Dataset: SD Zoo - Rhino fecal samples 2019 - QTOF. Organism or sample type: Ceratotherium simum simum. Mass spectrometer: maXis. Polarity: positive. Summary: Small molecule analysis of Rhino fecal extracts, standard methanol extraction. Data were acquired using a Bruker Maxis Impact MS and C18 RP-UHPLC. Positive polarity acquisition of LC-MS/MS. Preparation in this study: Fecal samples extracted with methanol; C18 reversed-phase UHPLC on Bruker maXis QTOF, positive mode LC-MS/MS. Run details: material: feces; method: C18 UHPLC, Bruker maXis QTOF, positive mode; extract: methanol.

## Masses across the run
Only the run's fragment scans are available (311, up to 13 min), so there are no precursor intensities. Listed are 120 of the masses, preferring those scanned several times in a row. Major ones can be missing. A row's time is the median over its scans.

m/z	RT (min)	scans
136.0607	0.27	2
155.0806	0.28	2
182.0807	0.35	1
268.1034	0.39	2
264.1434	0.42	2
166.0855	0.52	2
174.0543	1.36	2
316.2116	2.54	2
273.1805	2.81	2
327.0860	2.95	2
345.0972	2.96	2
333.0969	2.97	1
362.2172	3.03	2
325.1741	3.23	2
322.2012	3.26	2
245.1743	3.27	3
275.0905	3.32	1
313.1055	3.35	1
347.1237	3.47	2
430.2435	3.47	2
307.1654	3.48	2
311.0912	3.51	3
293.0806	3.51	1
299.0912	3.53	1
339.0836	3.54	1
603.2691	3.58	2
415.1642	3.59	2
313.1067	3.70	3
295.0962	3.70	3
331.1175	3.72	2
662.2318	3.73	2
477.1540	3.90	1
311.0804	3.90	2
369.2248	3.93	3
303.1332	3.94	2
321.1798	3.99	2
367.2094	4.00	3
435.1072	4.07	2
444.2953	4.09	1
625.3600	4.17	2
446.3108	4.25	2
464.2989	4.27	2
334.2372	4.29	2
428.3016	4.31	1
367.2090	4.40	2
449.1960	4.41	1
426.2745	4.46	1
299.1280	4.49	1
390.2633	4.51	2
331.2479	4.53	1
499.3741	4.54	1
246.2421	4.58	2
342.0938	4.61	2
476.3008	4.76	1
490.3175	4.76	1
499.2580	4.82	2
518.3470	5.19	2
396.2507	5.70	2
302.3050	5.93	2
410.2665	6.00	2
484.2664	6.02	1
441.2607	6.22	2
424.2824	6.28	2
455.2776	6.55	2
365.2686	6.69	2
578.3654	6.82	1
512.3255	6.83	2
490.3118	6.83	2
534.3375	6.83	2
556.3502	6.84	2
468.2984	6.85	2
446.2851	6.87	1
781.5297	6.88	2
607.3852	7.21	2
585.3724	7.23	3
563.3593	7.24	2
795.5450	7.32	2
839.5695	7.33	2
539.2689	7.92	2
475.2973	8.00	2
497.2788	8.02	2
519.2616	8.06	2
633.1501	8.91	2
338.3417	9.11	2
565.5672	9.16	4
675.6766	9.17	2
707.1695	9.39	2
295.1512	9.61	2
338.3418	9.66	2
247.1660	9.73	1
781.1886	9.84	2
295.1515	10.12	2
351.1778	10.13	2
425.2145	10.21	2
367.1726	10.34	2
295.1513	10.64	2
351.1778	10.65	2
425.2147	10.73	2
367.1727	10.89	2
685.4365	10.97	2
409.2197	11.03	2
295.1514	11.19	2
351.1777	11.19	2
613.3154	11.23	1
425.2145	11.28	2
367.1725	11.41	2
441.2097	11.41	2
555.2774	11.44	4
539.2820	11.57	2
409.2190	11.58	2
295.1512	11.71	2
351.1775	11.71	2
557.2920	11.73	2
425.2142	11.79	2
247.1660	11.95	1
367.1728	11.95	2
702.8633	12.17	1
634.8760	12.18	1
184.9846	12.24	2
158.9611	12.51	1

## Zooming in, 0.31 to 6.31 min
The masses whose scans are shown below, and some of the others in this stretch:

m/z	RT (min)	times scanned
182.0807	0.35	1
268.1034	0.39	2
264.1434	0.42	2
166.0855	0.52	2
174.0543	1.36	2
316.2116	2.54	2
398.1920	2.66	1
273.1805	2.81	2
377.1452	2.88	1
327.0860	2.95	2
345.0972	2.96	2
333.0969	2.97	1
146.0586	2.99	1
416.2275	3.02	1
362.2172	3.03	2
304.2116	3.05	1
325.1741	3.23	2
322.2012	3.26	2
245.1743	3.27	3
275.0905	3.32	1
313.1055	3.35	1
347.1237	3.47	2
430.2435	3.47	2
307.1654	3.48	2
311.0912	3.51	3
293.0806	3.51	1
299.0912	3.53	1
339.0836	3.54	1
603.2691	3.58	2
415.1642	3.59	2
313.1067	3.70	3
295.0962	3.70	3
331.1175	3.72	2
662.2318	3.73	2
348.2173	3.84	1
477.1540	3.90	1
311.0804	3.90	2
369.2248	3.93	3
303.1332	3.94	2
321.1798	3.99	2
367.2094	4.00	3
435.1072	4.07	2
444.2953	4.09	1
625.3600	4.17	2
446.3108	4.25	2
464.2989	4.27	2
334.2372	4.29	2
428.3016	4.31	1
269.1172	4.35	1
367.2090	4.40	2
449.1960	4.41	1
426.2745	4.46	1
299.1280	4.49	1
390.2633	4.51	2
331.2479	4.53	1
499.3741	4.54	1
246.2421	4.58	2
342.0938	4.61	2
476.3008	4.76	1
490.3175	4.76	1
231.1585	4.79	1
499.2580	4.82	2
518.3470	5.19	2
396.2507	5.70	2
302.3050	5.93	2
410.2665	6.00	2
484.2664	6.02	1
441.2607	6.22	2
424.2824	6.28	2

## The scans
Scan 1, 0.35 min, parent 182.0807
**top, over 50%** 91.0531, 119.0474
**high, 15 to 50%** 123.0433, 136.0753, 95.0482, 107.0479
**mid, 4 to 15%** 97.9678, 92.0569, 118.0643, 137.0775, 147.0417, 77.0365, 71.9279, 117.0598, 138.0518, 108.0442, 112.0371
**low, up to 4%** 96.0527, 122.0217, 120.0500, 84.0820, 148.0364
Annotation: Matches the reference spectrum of Tyrosine. Formula C9H11NO3, ion [M+H]+, structure NC(Cc1ccc(O)cc1)C(=O)O.
Peaks: m/z 136.0753 C8H10NO+ tyrosine immonium; m/z 123.0433 C7H7O2+ loss of C2H5NO; m/z 119.0474 C8H7O+ loss of CH5NO2; m/z 107.0479 C7H7O+ hydroxybenzyl; m/z 95.0482 C6H7O+ (*c1ccc(O)cc1); m/z 91.0531 C7H7+ benzyl/tropylium

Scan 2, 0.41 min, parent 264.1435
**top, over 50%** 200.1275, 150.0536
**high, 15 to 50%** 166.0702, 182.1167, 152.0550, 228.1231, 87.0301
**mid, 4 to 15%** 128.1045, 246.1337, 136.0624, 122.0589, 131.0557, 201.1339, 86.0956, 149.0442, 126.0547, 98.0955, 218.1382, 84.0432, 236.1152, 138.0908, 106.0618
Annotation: C11H22NO6+; most likely C11H21NO6 as [M+H]+. No structure assigned. Confidence 0.94. Likely class: Carboxylic acids and derivatives.
Ranked candidates for C11H21NO6 [M+H]+: CC(C)CC(NCC(=O)C(O)C(O)CO)C(=O)O (0.12); CC(C)CC(NCC1(O)OCC(O)C1O)C(=O)O (in silico) (0.11); not listed (0.77)
Peaks: m/z 246.1337 C11H20NO5+ loss of H2O; m/z 228.1231 C11H18NO4+ loss of 2 H2O; m/z 218.1382 C10H20NO4+ loss of CH2O2; m/z 200.1275 C10H18NO3+ loss of CH2O2 + H2O; m/z 182.1167 C10H16NO2+; m/z 166.0702 C5H12NO5+ loss of C6H10O; m/z 152.0550 C4H10NO5+; m/z 150.0536 C8H8NO2+; m/z 149.0442 C5H9O5+; m/z 138.0908 C8H12NO+; m/z 126.0547 C6H8NO2+; m/z 122.0589 C7H8NO+; m/z 98.0955 C6H12N+; m/z 86.0956 C5H12N+; m/z 84.0432 C4H6NO+

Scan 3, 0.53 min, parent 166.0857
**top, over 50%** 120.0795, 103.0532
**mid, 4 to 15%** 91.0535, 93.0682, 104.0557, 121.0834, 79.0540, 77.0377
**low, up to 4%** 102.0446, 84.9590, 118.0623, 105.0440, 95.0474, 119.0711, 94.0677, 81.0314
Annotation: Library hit: Phenylalanine; C9H11NO2; [M+H]+; NC(Cc1ccccc1)C(=O)O.
Peaks: m/z 120.0795 C8H10N+ phenylalanine immonium; m/z 103.0532 C8H7+ loss of CH5NO2; m/z 93.0682 C7H9+ (*Cc1ccccc1); m/z 91.0535 C7H7+ benzyl/tropylium; m/z 79.0540 C6H7+ (*c1ccccc1)

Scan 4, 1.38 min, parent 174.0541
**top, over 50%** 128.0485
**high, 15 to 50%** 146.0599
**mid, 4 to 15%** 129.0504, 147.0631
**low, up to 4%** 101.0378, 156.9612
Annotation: Composition C10H8NO2+; not identified further. Confidence 1.00. Likely class: Indoles and derivatives.
Peaks: m/z 146.0599 C9H8NO+ loss of CO; m/z 128.0485 C9H6N+ loss of CH2O2

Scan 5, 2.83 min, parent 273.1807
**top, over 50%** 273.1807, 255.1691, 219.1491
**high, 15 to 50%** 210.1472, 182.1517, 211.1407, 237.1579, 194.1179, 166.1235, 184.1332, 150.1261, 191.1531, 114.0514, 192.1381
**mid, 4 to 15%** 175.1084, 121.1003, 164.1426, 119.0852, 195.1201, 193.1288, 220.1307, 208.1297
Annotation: Ion formula probably C13H25N2O4+. Confidence 0.74.
Peaks: m/z 273.1807 precursor; m/z 255.1691 C13H23N2O3+ loss of H2O; m/z 237.1579 C13H21N2O2+ loss of 2 H2O; m/z 220.1307 C13H18NO2+ loss of 2 H2O + NH3; m/z 219.1491 C13H19N2O+ loss of 3 H2O; m/z 210.1472 C12H20NO2+ loss of CH5NO2; m/z 192.1381 C12H18NO+; m/z 191.1531 C12H19N2+; m/z 184.1332 C10H18NO2+ loss of C3H7NO2; m/z 182.1517 C11H20NO+ loss of C2H5NO3; m/z 164.1426 C11H18N+; m/z 150.1261 C10H16N+; m/z 121.1003 C9H13+; m/z 119.0852 C9H11+

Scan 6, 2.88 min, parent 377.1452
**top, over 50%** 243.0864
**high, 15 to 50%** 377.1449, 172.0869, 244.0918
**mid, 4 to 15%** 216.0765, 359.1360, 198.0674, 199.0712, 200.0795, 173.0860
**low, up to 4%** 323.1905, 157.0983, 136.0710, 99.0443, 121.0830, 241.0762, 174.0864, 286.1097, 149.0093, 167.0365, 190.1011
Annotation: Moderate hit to Riboflavin, Cc1cc2nc3c(=O)[nH]c(=O)nc-3n(CC(O)C(O)C(O)CO)c2cc1C; C17H20N4O6 as [M+H]+. The formula is firmer than the structure.
Peaks: m/z 377.1449 precursor; m/z 200.0795 C11H10N3O+; m/z 99.0443 C5H7O2+

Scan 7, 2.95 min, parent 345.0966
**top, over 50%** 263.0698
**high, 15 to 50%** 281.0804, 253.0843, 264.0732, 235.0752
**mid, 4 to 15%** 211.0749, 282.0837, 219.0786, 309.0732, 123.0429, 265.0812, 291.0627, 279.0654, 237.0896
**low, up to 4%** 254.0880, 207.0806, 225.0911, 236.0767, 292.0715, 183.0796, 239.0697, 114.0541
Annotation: C18H17O7+; most likely C18H16O7 as [M+H]+. No structure assigned. Confidence 0.99.
Peaks: m/z 309.0732 C18H13O5+ loss of 2 H2O; m/z 291.0627 C18H11O4+ loss of 3 H2O; m/z 281.0804 C17H13O4+ loss of CH2O2 + H2O; m/z 263.0698 C17H11O3+; m/z 253.0843 C16H13O3+ loss of C2H4O4; m/z 237.0896 C16H13O2+; m/z 235.0752 C16H11O2+; m/z 219.0786 C16H11O+; m/z 211.0749 C14H11O2+; m/z 123.0429 C7H7O2+

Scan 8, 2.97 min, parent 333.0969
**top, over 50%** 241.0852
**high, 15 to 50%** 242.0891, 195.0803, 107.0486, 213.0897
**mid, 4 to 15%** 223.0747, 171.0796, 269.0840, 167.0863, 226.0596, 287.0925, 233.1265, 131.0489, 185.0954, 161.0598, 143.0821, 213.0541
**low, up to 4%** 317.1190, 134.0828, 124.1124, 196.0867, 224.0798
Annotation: C17H17O7+; most likely C17H16O7 as [M+H]+. No structure assigned. Confidence 0.97.
Peaks: m/z 241.0852 C15H13O3+ loss of C2H4O4; m/z 223.0747 C15H11O2+; m/z 213.0897 C14H13O2+; m/z 213.0541 C13H9O3+; m/z 195.0803 C14H11O+; m/z 185.0954 C13H13O+; m/z 171.0796 C12H11O+; m/z 161.0598 C10H9O2+; m/z 131.0489 C9H7O+; m/z 107.0486 C7H7O+

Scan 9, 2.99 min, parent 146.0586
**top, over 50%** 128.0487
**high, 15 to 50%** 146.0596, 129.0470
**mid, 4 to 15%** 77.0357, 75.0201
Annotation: Composition C9H8NO+; not identified further. Confidence 0.92.
Peaks: m/z 146.0596 precursor; m/z 128.0487 C9H6N+ loss of H2O

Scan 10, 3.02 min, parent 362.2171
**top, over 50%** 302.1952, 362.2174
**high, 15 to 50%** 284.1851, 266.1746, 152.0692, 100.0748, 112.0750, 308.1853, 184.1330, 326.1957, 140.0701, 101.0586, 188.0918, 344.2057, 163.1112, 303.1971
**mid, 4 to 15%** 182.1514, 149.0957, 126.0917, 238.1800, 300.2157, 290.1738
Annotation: C17H32NO7+; most likely C17H31NO7 as [M+H]+. No structure assigned. Confidence 0.98.
Peaks: m/z 362.2174 precursor; m/z 344.2057 C17H30NO6+ loss of H2O; m/z 326.1957 C17H28NO5+ loss of 2 H2O; m/z 308.1853 C17H26NO4+ loss of 3 H2O; m/z 302.1952 C15H28NO5+ loss of C2H4O2; m/z 300.2157 C16H30NO4+ loss of CH2O3; m/z 290.1738 C17H24NO3+; m/z 284.1851 C15H26NO4+ loss of C2H6O3; m/z 266.1746 C15H24NO3+; m/z 238.1800 C14H24NO2+; m/z 188.0918 C8H14NO4+; m/z 184.1330 C10H18NO2+; m/z 182.1514 C11H20NO+; m/z 163.1112 C11H15O+; m/z 152.0692 C8H10NO2+; m/z 149.0957 C10H13O+; m/z 140.0701 C7H10NO2+; m/z 126.0917 C7H12NO+; m/z 112.0750 C6H10NO+; m/z 101.0586 C5H9O2+; m/z 100.0748 C5H10NO+

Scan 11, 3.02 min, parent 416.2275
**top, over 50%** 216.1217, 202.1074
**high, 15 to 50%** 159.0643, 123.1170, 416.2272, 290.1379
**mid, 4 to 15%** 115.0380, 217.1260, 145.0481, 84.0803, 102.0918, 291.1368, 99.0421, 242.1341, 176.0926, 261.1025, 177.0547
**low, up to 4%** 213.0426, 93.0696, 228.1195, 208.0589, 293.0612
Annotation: C20H34NO8+; most likely C20H33NO8 as [M+H]+. No structure assigned. Confidence 0.96.
Ranked candidates for C20H33NO8 [M+H]+: COC(=O)CCC(=O)OCCN1C(C)(C)CC(OC(=O)CCC(=O)O)CC1(C)C (in silico) (0.17); not listed (0.83)
Peaks: m/z 416.2272 precursor; m/z 216.1217 C10H18NO4+; m/z 202.1074 C9H16NO4+; m/z 177.0547 C10H9O3+; m/z 159.0643 C7H11O4+; m/z 145.0481 C6H9O4+; m/z 123.1170 C9H15+; m/z 115.0380 C5H7O3+; m/z 102.0918 C5H12NO+; m/z 99.0421 C5H7O2+; m/z 84.0803 C5H10N+

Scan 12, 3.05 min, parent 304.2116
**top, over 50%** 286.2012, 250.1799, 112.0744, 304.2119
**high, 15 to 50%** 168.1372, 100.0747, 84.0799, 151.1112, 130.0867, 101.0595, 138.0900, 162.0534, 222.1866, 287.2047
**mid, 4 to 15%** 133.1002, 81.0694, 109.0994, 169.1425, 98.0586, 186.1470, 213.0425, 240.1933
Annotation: C15H30NO5+; most likely C15H29NO5 as [M+H]+. No structure assigned. Confidence 0.99.
Ranked candidates for C15H29NO5 [M+H]+: O=C(O)CCCCCCCC(O)CNCCCCC(=O)O (in silico) (0.11); not listed (0.89)
Peaks: m/z 304.2119 precursor; m/z 286.2012 C15H28NO4+ loss of H2O; m/z 250.1799 C15H24NO2+ loss of 3 H2O; m/z 240.1933 C14H26NO2+ loss of CH2O2 + H2O; m/z 186.1470 C10H20NO2+; m/z 168.1372 C10H18NO+; m/z 151.1112 C10H15O+; m/z 138.0900 C8H12NO+; m/z 133.1002 C10H13+; m/z 112.0744 C6H10NO+; m/z 109.0994 C8H13+; m/z 101.0595 C5H9O2+; m/z 100.0747 C5H10NO+; m/z 98.0586 C5H8NO+; m/z 84.0799 C5H10N+; m/z 81.0694 C6H9+

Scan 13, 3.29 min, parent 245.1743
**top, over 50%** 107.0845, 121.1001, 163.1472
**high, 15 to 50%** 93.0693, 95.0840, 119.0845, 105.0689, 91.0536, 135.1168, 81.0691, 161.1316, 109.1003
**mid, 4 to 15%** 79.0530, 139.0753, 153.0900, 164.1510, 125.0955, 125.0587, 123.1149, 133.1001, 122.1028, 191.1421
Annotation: C13H25O4+; most likely C13H24O4 as [M+H]+. No structure assigned. Confidence 0.95.
Peaks: m/z 191.1421 C13H19O+ loss of 3 H2O; m/z 163.1472 C12H19+; m/z 161.1316 C12H17+; m/z 135.1168 C10H15+; m/z 133.1001 C10H13+; m/z 125.0955 C8H13O+; m/z 125.0587 C7H9O2+; m/z 123.1149 C9H15+; m/z 121.1001 C9H13+; m/z 119.0845 C9H11+; m/z 109.1003 C8H13+; m/z 107.0845 C8H11+; m/z 105.0689 C8H9+; m/z 95.0840 C7H11+; m/z 93.0693 C7H9+; m/z 91.0536 C7H7+; m/z 81.0691 C6H9+; m/z 79.0530 C6H7+

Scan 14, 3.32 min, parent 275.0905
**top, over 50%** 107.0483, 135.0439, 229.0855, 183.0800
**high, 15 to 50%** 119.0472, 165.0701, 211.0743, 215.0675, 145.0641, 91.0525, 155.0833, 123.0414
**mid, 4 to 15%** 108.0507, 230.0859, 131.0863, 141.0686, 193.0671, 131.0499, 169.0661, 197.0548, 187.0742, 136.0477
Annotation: C15H15O5+; most likely C15H14O5 as [M+H]+. No structure assigned. Confidence 0.97. Likely class: Stilbenes.
Ranked candidates for C15H14O5 [M+H]+: O=C(O)C(Cc1ccc(O)cc1)c1cc(O)cc(O)c1 (in silico) (0.06); 3-(2,4-dihydroxyphenyl)-2-(4-hydroxyphenyl)propanoic acid, O=C(O)C(Cc1ccc(O)cc1O)c1ccc(O)cc1 (0.03); O=C(O)C(Cc1cccc(O)c1)c1cc(O)cc(O)c1 (in silico) (0.03); not listed (0.88)
Peaks: m/z 229.0855 C14H13O3+ loss of CH2O2; m/z 215.0675 C13H11O3+ loss of C2H4O2; m/z 211.0743 C14H11O2+ loss of CH2O2 + H2O; m/z 187.0742 C12H11O2+ loss of C3H4O3; m/z 183.0800 C13H11O+ loss of C2H4O4; m/z 155.0833 C12H11+; m/z 145.0641 C10H9O+; m/z 141.0686 C11H9+; m/z 135.0439 C8H7O2+; m/z 119.0472 C8H7O+; m/z 107.0483 C7H7O+; m/z 91.0525 C7H7+

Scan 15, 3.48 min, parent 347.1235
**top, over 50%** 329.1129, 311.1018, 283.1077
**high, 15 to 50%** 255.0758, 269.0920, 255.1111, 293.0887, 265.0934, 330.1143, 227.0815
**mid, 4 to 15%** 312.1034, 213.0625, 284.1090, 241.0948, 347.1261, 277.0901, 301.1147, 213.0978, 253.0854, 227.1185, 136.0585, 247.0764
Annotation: C17H19N2O6+; most likely C17H18N2O6 as [M+H]+. No structure assigned. Confidence 0.92.
Peaks: m/z 329.1129 C17H17N2O5+ loss of H2O; m/z 311.1018 C17H15N2O4+ loss of 2 H2O; m/z 301.1147 C16H17N2O4+ loss of CH2O2; m/z 293.0887 C17H13N2O3+ loss of 3 H2O; m/z 283.1077 C16H15N2O3+ loss of CH2O2 + H2O; m/z 269.0920 C15H13N2O3+ loss of C2H6O3; m/z 255.1111 C15H15N2O2+ loss of C2H4O4; m/z 255.0758 C14H11N2O3+ loss of C3H8O3; m/z 253.0854 C16H13O3+ loss of CH6N2O3; m/z 241.0948 C14H13N2O2+; m/z 227.0815 C13H11N2O2+; m/z 213.0978 C10H15NO4+•; m/z 213.0625 C9H11NO5+•; m/z 136.0585 C4H10NO4+

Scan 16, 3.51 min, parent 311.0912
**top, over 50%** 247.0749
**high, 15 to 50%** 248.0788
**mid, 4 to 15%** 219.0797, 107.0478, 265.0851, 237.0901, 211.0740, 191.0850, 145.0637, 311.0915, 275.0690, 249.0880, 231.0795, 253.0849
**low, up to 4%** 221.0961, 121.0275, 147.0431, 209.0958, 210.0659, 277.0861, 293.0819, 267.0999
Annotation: C18H15O5+; most likely C18H14O5 as [M+H]+. No structure assigned. Confidence 0.88.
Peaks: m/z 311.0915 precursor; m/z 275.0690 C18H11O3+ loss of 2 H2O; m/z 265.0851 C17H13O3+ loss of CH2O2; m/z 253.0849 C16H13O3+ loss of C2H2O2; m/z 249.0880 C17H13O2+ loss of CH2O3; m/z 247.0749 C17H11O2+ loss of CH2O2 + H2O; m/z 237.0901 C16H13O2+ loss of C2H2O3; m/z 231.0795 C17H11O+ loss of CH4O4; m/z 219.0797 C16H11O+ loss of C2H4O4; m/z 211.0740 C14H11O2+; m/z 191.0850 C15H11+; m/z 145.0637 C10H9O+; m/z 107.0478 C7H7O+

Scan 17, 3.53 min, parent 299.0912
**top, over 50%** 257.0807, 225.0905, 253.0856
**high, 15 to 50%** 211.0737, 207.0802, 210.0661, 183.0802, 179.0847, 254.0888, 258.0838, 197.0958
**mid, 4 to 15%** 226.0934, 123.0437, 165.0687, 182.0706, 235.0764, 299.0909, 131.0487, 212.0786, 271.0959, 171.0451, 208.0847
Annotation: Composition C17H15O5+; not identified further. Confidence 1.00.
Peaks: m/z 299.0909 precursor; m/z 271.0959 C16H15O4+ loss of CO; m/z 257.0807 C15H13O4+ loss of C2H2O; m/z 253.0856 C16H13O3+ loss of CH2O2; m/z 225.0905 C15H13O2+ loss of C2H2O3; m/z 211.0737 C14H11O2+ loss of C3H4O3; m/z 210.0661 C14H10O2+•; m/z 207.0802 C15H11O+ loss of C2H4O4; m/z 197.0958 C14H13O+; m/z 183.0802 C13H11O+; m/z 182.0706 C13H10O+•; m/z 179.0847 C14H11+; m/z 165.0687 C13H9+; m/z 131.0487 C9H7O+; m/z 123.0437 C7H7O2+

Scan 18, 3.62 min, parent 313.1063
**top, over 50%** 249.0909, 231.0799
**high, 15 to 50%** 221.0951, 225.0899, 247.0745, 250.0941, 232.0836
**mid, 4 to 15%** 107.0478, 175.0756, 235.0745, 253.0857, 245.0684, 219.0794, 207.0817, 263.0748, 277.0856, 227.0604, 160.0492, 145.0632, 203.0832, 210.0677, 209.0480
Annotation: C18H17O5+; most likely C18H16O5 as [M+H]+. No structure assigned. Confidence 0.90.
Peaks: m/z 277.0856 C18H13O3+ loss of 2 H2O; m/z 253.0857 C16H13O3+ loss of C2H4O2; m/z 249.0909 C17H13O2+ loss of CH2O2 + H2O; m/z 247.0745 C17H11O2+; m/z 235.0745 C16H11O2+ loss of C2H6O3; m/z 231.0799 C17H11O+; m/z 225.0899 C15H13O2+ loss of C3H4O3; m/z 221.0951 C16H13O+ loss of C2H4O4; m/z 219.0794 C16H11O+ loss of C2H6O4; m/z 203.0832 C16H11+; m/z 145.0632 C10H9O+; m/z 107.0478 C7H7O+

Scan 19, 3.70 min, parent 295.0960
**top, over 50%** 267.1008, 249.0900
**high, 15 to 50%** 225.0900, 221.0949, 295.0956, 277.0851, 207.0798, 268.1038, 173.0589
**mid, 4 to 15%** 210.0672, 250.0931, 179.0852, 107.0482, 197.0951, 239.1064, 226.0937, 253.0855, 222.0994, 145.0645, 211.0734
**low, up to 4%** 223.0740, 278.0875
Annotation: Composition C18H15O4+; not identified further. Confidence 1.00.
Peaks: m/z 295.0956 precursor; m/z 277.0851 C18H13O3+ loss of H2O; m/z 267.1008 C17H15O3+ loss of CO; m/z 253.0855 C16H13O3+ loss of C2H2O; m/z 249.0900 C17H13O2+ loss of CH2O2; m/z 239.1064 C16H15O2+ loss of C2O2; m/z 225.0900 C15H13O2+ loss of C3H2O2; m/z 221.0949 C16H13O+ loss of C2H2O3; m/z 210.0672 C14H10O2+•; m/z 207.0798 C15H11O+ loss of C3H4O3; m/z 197.0951 C14H13O+ loss of C4H2O3; m/z 179.0852 C14H11+; m/z 173.0589 C11H9O2+; m/z 145.0645 C10H9O+; m/z 107.0482 C7H7O+

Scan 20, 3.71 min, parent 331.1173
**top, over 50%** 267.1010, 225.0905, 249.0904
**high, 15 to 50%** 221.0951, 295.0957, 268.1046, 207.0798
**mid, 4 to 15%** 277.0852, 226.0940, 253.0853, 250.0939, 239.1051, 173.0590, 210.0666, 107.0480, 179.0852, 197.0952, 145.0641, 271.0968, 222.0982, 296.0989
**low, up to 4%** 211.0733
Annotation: C18H19O6+; most likely C18H18O6 as [M+H]+. No structure assigned. Confidence 1.00.
Peaks: m/z 295.0957 C18H15O4+ loss of 2 H2O; m/z 277.0852 C18H13O3+ loss of 3 H2O; m/z 267.1010 C17H15O3+ loss of CH2O2 + H2O; m/z 253.0853 C16H13O3+ loss of C2H6O3; m/z 249.0904 C17H13O2+; m/z 239.1051 C16H15O2+ loss of C2H4O4; m/z 225.0905 C15H13O2+; m/z 221.0951 C16H13O+; m/z 207.0798 C15H11O+; m/z 197.0952 C14H13O+; m/z 179.0852 C14H11+; m/z 173.0590 C11H9O2+; m/z 145.0641 C10H9O+; m/z 107.0480 C7H7O+

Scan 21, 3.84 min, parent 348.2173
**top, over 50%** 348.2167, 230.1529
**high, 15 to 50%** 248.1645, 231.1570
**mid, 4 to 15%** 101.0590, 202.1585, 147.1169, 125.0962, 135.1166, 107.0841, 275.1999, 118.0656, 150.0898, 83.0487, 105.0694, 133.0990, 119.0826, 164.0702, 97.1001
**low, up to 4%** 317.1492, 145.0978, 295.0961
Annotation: Composition C20H30NO4+; not identified further. Confidence 0.99.
Peaks: m/z 348.2167 precursor; m/z 275.1999 C18H27O2+ loss of C2H3NO2; m/z 248.1645 C15H22NO2+; m/z 230.1529 C15H20NO+; m/z 202.1585 C14H20N+; m/z 164.0702 C9H10NO2+; m/z 150.0898 C9H12NO+; m/z 147.1169 C11H15+; m/z 135.1166 C10H15+; m/z 133.0990 C10H13+; m/z 125.0962 C8H13O+; m/z 107.0841 C8H11+; m/z 105.0694 C8H9+; m/z 101.0590 C5H9O2+; m/z 97.1001 C7H13+; m/z 83.0487 C5H7O+

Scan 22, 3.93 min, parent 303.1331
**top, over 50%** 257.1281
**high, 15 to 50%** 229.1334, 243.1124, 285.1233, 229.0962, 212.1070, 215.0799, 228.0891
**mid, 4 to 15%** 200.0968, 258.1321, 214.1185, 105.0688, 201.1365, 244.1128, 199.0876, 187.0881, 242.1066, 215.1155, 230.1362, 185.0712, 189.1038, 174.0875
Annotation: C16H19N2O4+; most likely C16H18N2O4 as [M+H]+. No structure assigned. Confidence 0.96.
Ranked candidates for C16H18N2O4 [M+H]+: C=CC1=C(C)C(=O)NC1=CC1=C(C)C(CCC(=O)O)C(=O)N1 (0.14); C=CC1=C(C)C(=CC2=C(C)C(CCC(=O)O)C(=O)N2)NC1=O (0.13); not listed (0.73)
Peaks: m/z 285.1233 C16H17N2O3+ loss of H2O; m/z 257.1281 C15H17N2O2+ loss of CH2O2; m/z 243.1124 C14H15N2O2+ loss of C2H4O2; m/z 229.1334 C14H17N2O+ loss of C2H2O3; m/z 229.0962 C13H13N2O2+ loss of C3H6O2; m/z 228.0891 C13H12N2O2+•; m/z 215.1155 C13H15N2O+ loss of C3H4O3; m/z 215.0799 C12H11N2O2+ loss of C4H8O2; m/z 212.1070 C14H14NO+ loss of C2H5NO3; m/z 201.1365 C13H17N2+; m/z 105.0688 C8H9+

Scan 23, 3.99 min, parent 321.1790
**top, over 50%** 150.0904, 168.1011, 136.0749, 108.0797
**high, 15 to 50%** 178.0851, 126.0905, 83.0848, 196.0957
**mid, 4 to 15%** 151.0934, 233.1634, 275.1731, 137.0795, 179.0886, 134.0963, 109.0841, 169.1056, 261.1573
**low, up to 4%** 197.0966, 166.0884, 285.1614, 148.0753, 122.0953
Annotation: C17H25N2O4+; most likely C17H24N2O4 as [M+H]+. No structure assigned. Confidence 0.90.
Peaks: m/z 275.1731 C16H23N2O2+ loss of CH2O2; m/z 261.1573 C15H21N2O2+ loss of C2H4O2; m/z 233.1634 C14H21N2O+ loss of C3H4O3; m/z 196.0957 C10H14NO3+; m/z 178.0851 C10H12NO2+; m/z 168.1011 C9H14NO2+; m/z 150.0904 C9H12NO+; m/z 136.0749 C8H10NO+; m/z 134.0963 C9H12N+; m/z 126.0905 C7H12NO+; m/z 108.0797 C7H10N+; m/z 83.0848 C6H11+

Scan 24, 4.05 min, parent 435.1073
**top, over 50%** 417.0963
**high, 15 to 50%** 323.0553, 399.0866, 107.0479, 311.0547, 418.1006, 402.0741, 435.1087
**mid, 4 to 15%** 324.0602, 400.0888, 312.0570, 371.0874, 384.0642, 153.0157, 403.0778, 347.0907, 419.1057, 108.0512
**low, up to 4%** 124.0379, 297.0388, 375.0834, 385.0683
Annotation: C24H19O8+; most likely C24H18O8 as [M+H]+. No structure assigned. Confidence 0.94.
Peaks: m/z 435.1087 precursor; m/z 417.0963 C24H17O7+ loss of H2O; m/z 371.0874 C23H15O5+ loss of CH2O2 + H2O; m/z 347.0907 C21H15O5+ loss of C3H4O3; m/z 311.0547 C17H11O6+; m/z 107.0479 C7H7O+

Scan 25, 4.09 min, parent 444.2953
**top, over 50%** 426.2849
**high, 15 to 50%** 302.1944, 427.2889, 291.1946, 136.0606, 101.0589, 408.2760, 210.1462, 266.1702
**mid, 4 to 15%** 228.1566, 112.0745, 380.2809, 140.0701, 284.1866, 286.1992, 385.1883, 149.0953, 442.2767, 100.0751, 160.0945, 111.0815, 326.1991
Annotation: Ion formula probably C23H42NO7+. Confidence 0.61.
Ranked candidates for C23H41NO7 [M+H]+: 3-amino-4-oxoicosane-1,3,20-tricarboxylic acid, NC(CCC(=O)O)(C(=O)O)C(=O)CCCCCCCCCCCCCCCCC(=O)O (0.07); CCCCCCC(=O)CCCCCCC=CC(OC(C)=O)C(O)C(O)C(C)(N)C(=O)O (0.05); not listed (0.88)
Peaks: m/z 426.2849 C23H40NO6+ loss of H2O; m/z 302.1944 C15H28NO5+; m/z 286.1992 C15H28NO4+; m/z 228.1566 C12H22NO3+; m/z 210.1462 C12H20NO2+; m/z 160.0945 C7H14NO3+; m/z 149.0953 C10H13O+; m/z 140.0701 C7H10NO2+; m/z 136.0606 C4H10NO4+; m/z 112.0745 C6H10NO+; m/z 101.0589 C5H9O2+; m/z 100.0751 C5H10NO+

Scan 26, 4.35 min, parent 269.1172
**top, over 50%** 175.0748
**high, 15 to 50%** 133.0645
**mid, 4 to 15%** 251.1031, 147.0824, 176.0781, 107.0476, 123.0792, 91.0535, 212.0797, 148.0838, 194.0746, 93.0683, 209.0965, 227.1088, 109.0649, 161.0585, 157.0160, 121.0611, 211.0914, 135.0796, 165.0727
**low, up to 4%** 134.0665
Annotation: Composition C17H17O3+; not identified further. Confidence 1.00.
Peaks: m/z 251.1031 C17H15O2+ loss of H2O; m/z 175.0748 C11H11O2+ loss of C6H6O; m/z 161.0585 C10H9O2+; m/z 135.0796 C9H11O+; m/z 133.0645 C9H9O+; m/z 123.0792 C8H11O+; m/z 109.0649 C7H9O+; m/z 107.0476 C7H7O+; m/z 93.0683 C7H9+; m/z 91.0535 C7H7+

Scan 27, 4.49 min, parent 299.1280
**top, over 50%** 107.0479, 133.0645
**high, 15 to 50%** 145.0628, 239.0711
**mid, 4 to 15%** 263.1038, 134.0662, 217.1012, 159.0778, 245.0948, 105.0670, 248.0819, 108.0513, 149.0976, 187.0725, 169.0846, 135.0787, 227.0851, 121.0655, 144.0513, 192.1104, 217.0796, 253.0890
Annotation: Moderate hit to Enterolactone, O=C1OCC(Cc2cccc(O)c2)C1Cc1cccc(O)c1; C18H18O4 as [M+H]+. The formula is firmer than the structure.
Peaks: m/z 263.1038 C18H15O2+ loss of 2 H2O; m/z 245.0948 C18H13O+ loss of 3 H2O; m/z 217.1012 C17H13+; m/z 145.0628 C10H9O+; m/z 133.0645 C9H9O+; m/z 107.0479 C7H7O+

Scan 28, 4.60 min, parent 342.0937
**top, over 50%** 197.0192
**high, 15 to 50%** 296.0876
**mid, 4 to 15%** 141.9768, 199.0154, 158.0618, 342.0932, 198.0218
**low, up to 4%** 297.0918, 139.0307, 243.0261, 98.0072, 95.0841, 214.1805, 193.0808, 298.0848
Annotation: C14H20N3O3S2+; most likely C14H19N3O3S2 as [M+H]+. No structure assigned. Confidence 0.95.
Ranked candidates for C14H19N3O3S2 [M+H]+: CCc1nc(C2=NC(C(=O)NC(C(=O)O)C(C)C)CS2)cs1 (in silico) (0.11); not listed (0.89)
Peaks: m/z 342.0932 precursor; m/z 296.0876 C13H18N3OS2+ loss of CH2O2; m/z 199.0154 C7H7N2O3S+; m/z 197.0192 C8H9N2S2+; m/z 158.0618 C7H12NOS+; m/z 141.9768 C5H4NS2+

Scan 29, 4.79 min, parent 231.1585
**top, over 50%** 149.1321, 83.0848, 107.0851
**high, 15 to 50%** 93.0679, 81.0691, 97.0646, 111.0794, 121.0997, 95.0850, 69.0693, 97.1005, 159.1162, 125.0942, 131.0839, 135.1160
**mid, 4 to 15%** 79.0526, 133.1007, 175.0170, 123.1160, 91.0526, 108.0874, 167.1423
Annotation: Formula C12H22O4, ion [M+H]+. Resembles Dodecanedioic acid (O=C(O)CCCCCCCCCCC(=O)O) but not peak for peak; possibly an isomer. Branching and double-bond position are not determined by this spectrum.
Peaks: m/z 167.1423 C11H19O+ loss of CH2O2 + H2O; m/z 159.1162 C12H15+; m/z 149.1321 C11H17+; m/z 135.1160 C10H15+; m/z 133.1007 C10H13+; m/z 131.0839 C10H11+; m/z 125.0942 C8H13O+; m/z 123.1160 C9H15+; m/z 121.0997 C9H13+; m/z 111.0794 C7H11O+; m/z 107.0851 C8H11+; m/z 97.1005 C7H13+; m/z 97.0646 C6H9O+; m/z 95.0850 C7H11+; m/z 91.0526 C7H7+; m/z 83.0848 C6H11+; m/z 81.0691 C6H9+; m/z 79.0526 C6H7+; m/z 69.0693 C5H9+

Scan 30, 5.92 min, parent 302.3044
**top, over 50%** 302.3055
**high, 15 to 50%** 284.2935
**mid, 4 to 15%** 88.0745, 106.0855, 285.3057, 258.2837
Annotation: C18H40NO2+; most likely C18H39NO2 as [M+H]+. No structure assigned. Confidence 0.95.
Ranked candidates for C18H39NO2 [M+H]+: 2,2'-(Tetradecylimino)diethanol, CCCCCCCCCCCCCCN(CCO)CCO (0.42); not listed (0.58)
Peaks: m/z 302.3055 precursor; m/z 284.2935 C18H38NO+ loss of H2O; m/z 106.0855 C4H12NO2+; m/z 88.0745 C4H10NO+

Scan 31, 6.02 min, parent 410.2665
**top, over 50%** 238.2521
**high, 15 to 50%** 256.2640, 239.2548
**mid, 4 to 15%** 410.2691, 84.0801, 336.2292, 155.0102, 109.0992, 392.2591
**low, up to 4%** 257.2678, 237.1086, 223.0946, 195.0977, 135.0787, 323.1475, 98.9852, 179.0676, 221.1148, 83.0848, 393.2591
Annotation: [M+H]+ of LPE O-14:1, C19H40NO6P. Confidence 0.92.
Peaks: m/z 336.2292 C16H35NO4P+ loss of C3H6O2; m/z 238.2521 C16H32N+; m/z 155.0102 C3H8O5P+; m/z 109.0992 C8H13+; m/z 84.0801 C5H10N+

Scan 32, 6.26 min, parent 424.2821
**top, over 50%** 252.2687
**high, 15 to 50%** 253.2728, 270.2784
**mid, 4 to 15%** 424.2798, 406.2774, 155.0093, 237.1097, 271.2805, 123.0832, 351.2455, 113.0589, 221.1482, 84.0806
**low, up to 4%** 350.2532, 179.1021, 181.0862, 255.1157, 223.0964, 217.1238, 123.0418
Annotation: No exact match. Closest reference: LPE O-18:1 ([M+H]+ 466.3292), shifted by -42.0470 (-C3H6). 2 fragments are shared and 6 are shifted. That gives C20H42NO6P ([M+H]+). The scaffold is a hypothesis.
Peaks: m/z 424.2798 precursor; m/z 270.2784 C17H36NO+; m/z 252.2687 C17H34N+; m/z 155.0093 C3H8O5P+; m/z 84.0806 C5H10N+

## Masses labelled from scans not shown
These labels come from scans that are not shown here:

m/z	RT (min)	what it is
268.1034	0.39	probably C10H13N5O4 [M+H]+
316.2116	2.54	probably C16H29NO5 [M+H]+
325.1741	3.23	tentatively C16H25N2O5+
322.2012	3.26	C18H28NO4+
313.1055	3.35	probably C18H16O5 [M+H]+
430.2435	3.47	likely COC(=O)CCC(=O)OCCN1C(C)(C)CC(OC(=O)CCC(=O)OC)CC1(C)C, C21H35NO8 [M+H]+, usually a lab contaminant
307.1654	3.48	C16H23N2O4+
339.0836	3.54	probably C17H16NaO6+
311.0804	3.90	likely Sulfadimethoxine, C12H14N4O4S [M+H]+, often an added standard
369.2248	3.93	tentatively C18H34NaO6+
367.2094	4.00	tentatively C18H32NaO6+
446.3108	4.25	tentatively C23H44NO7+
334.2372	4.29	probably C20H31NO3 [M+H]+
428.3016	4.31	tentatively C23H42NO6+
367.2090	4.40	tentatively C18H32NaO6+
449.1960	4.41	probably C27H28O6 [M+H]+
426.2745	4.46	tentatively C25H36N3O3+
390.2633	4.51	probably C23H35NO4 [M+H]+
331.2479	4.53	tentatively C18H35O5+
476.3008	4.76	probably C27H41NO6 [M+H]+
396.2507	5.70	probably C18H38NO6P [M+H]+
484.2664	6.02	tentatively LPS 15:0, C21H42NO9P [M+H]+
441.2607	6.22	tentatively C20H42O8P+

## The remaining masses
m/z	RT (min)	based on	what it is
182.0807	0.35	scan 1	putatively Tyrosine, C9H11NO3 [M+H]+
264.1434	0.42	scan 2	probably C11H21NO6 [M+H]+
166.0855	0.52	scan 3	putatively Phenylalanine, C9H11NO2 [M+H]+
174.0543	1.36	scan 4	C10H8NO2+
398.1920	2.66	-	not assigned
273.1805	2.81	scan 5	tentatively C13H25N2O4+
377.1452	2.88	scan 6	tentatively Riboflavin or an isomer, C17H20N4O6 [M+H]+
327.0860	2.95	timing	probably [M+H-H2O]+ of the molecule that gives 345.0972 (C18H16O7)
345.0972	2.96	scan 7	probably C18H16O7 [M+H]+
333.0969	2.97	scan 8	probably C17H16O7 [M+H]+
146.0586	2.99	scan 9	C9H8NO+
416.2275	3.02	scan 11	probably C20H33NO8 [M+H]+
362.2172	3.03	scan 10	probably C17H31NO7 [M+H]+
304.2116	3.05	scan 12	probably C15H29NO5 [M+H]+
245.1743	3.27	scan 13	probably C13H24O4 [M+H]+
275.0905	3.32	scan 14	probably C15H14O5 [M+H]+
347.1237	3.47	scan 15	probably C17H18N2O6 [M+H]+
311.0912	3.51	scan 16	probably C18H14O5 [M+H]+
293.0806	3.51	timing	probably [M+H-H2O]+ of the molecule that gives 311.0912 (C18H14O5)
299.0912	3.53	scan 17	C17H15O5+
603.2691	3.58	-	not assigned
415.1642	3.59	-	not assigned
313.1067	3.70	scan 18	probably C18H16O5 [M+H]+
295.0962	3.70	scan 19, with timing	probably [M+H-2H2O]+ of the molecule that gives 331.1175 (C18H18O6)
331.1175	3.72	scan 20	probably C18H18O6 [M+H]+
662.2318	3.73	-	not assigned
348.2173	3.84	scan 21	C20H30NO4+
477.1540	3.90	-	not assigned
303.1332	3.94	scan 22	probably C16H18N2O4 [M+H]+
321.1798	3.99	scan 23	probably C17H24N2O4 [M+H]+
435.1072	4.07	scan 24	probably C24H18O8 [M+H]+
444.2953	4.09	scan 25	tentatively C23H42NO7+
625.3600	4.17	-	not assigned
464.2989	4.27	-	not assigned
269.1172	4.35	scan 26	C17H17O3+
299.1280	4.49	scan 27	tentatively Enterolactone or an isomer, C18H18O4 [M+H]+
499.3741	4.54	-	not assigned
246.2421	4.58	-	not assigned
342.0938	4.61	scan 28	probably C14H19N3O3S2 [M+H]+
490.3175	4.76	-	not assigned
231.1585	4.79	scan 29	tentatively Dodecanedioic acid or an isomer, C12H22O4 [M+H]+
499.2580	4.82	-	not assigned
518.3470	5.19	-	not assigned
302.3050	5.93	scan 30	probably C18H39NO2 [M+H]+
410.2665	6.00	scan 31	LPE O-14:1, C19H40NO6P [M+H]+
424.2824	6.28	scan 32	probably C20H42NO6P [M+H]+

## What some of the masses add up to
- At 2.96 min, 2 masses probably come from one molecule, C18H16O7: 345.0972 [M+H]+ and 327.0860 [M+H-H2O]+.
- At 3.51 min, 2 masses probably come from one molecule, C18H14O5: 311.0912 [M+H]+ and 293.0806 [M+H-H2O]+.
- At 3.72 min, 2 masses probably come from one molecule, C18H18O6: 331.1175 [M+H]+ and 295.0962 [M+H-2H2O]+.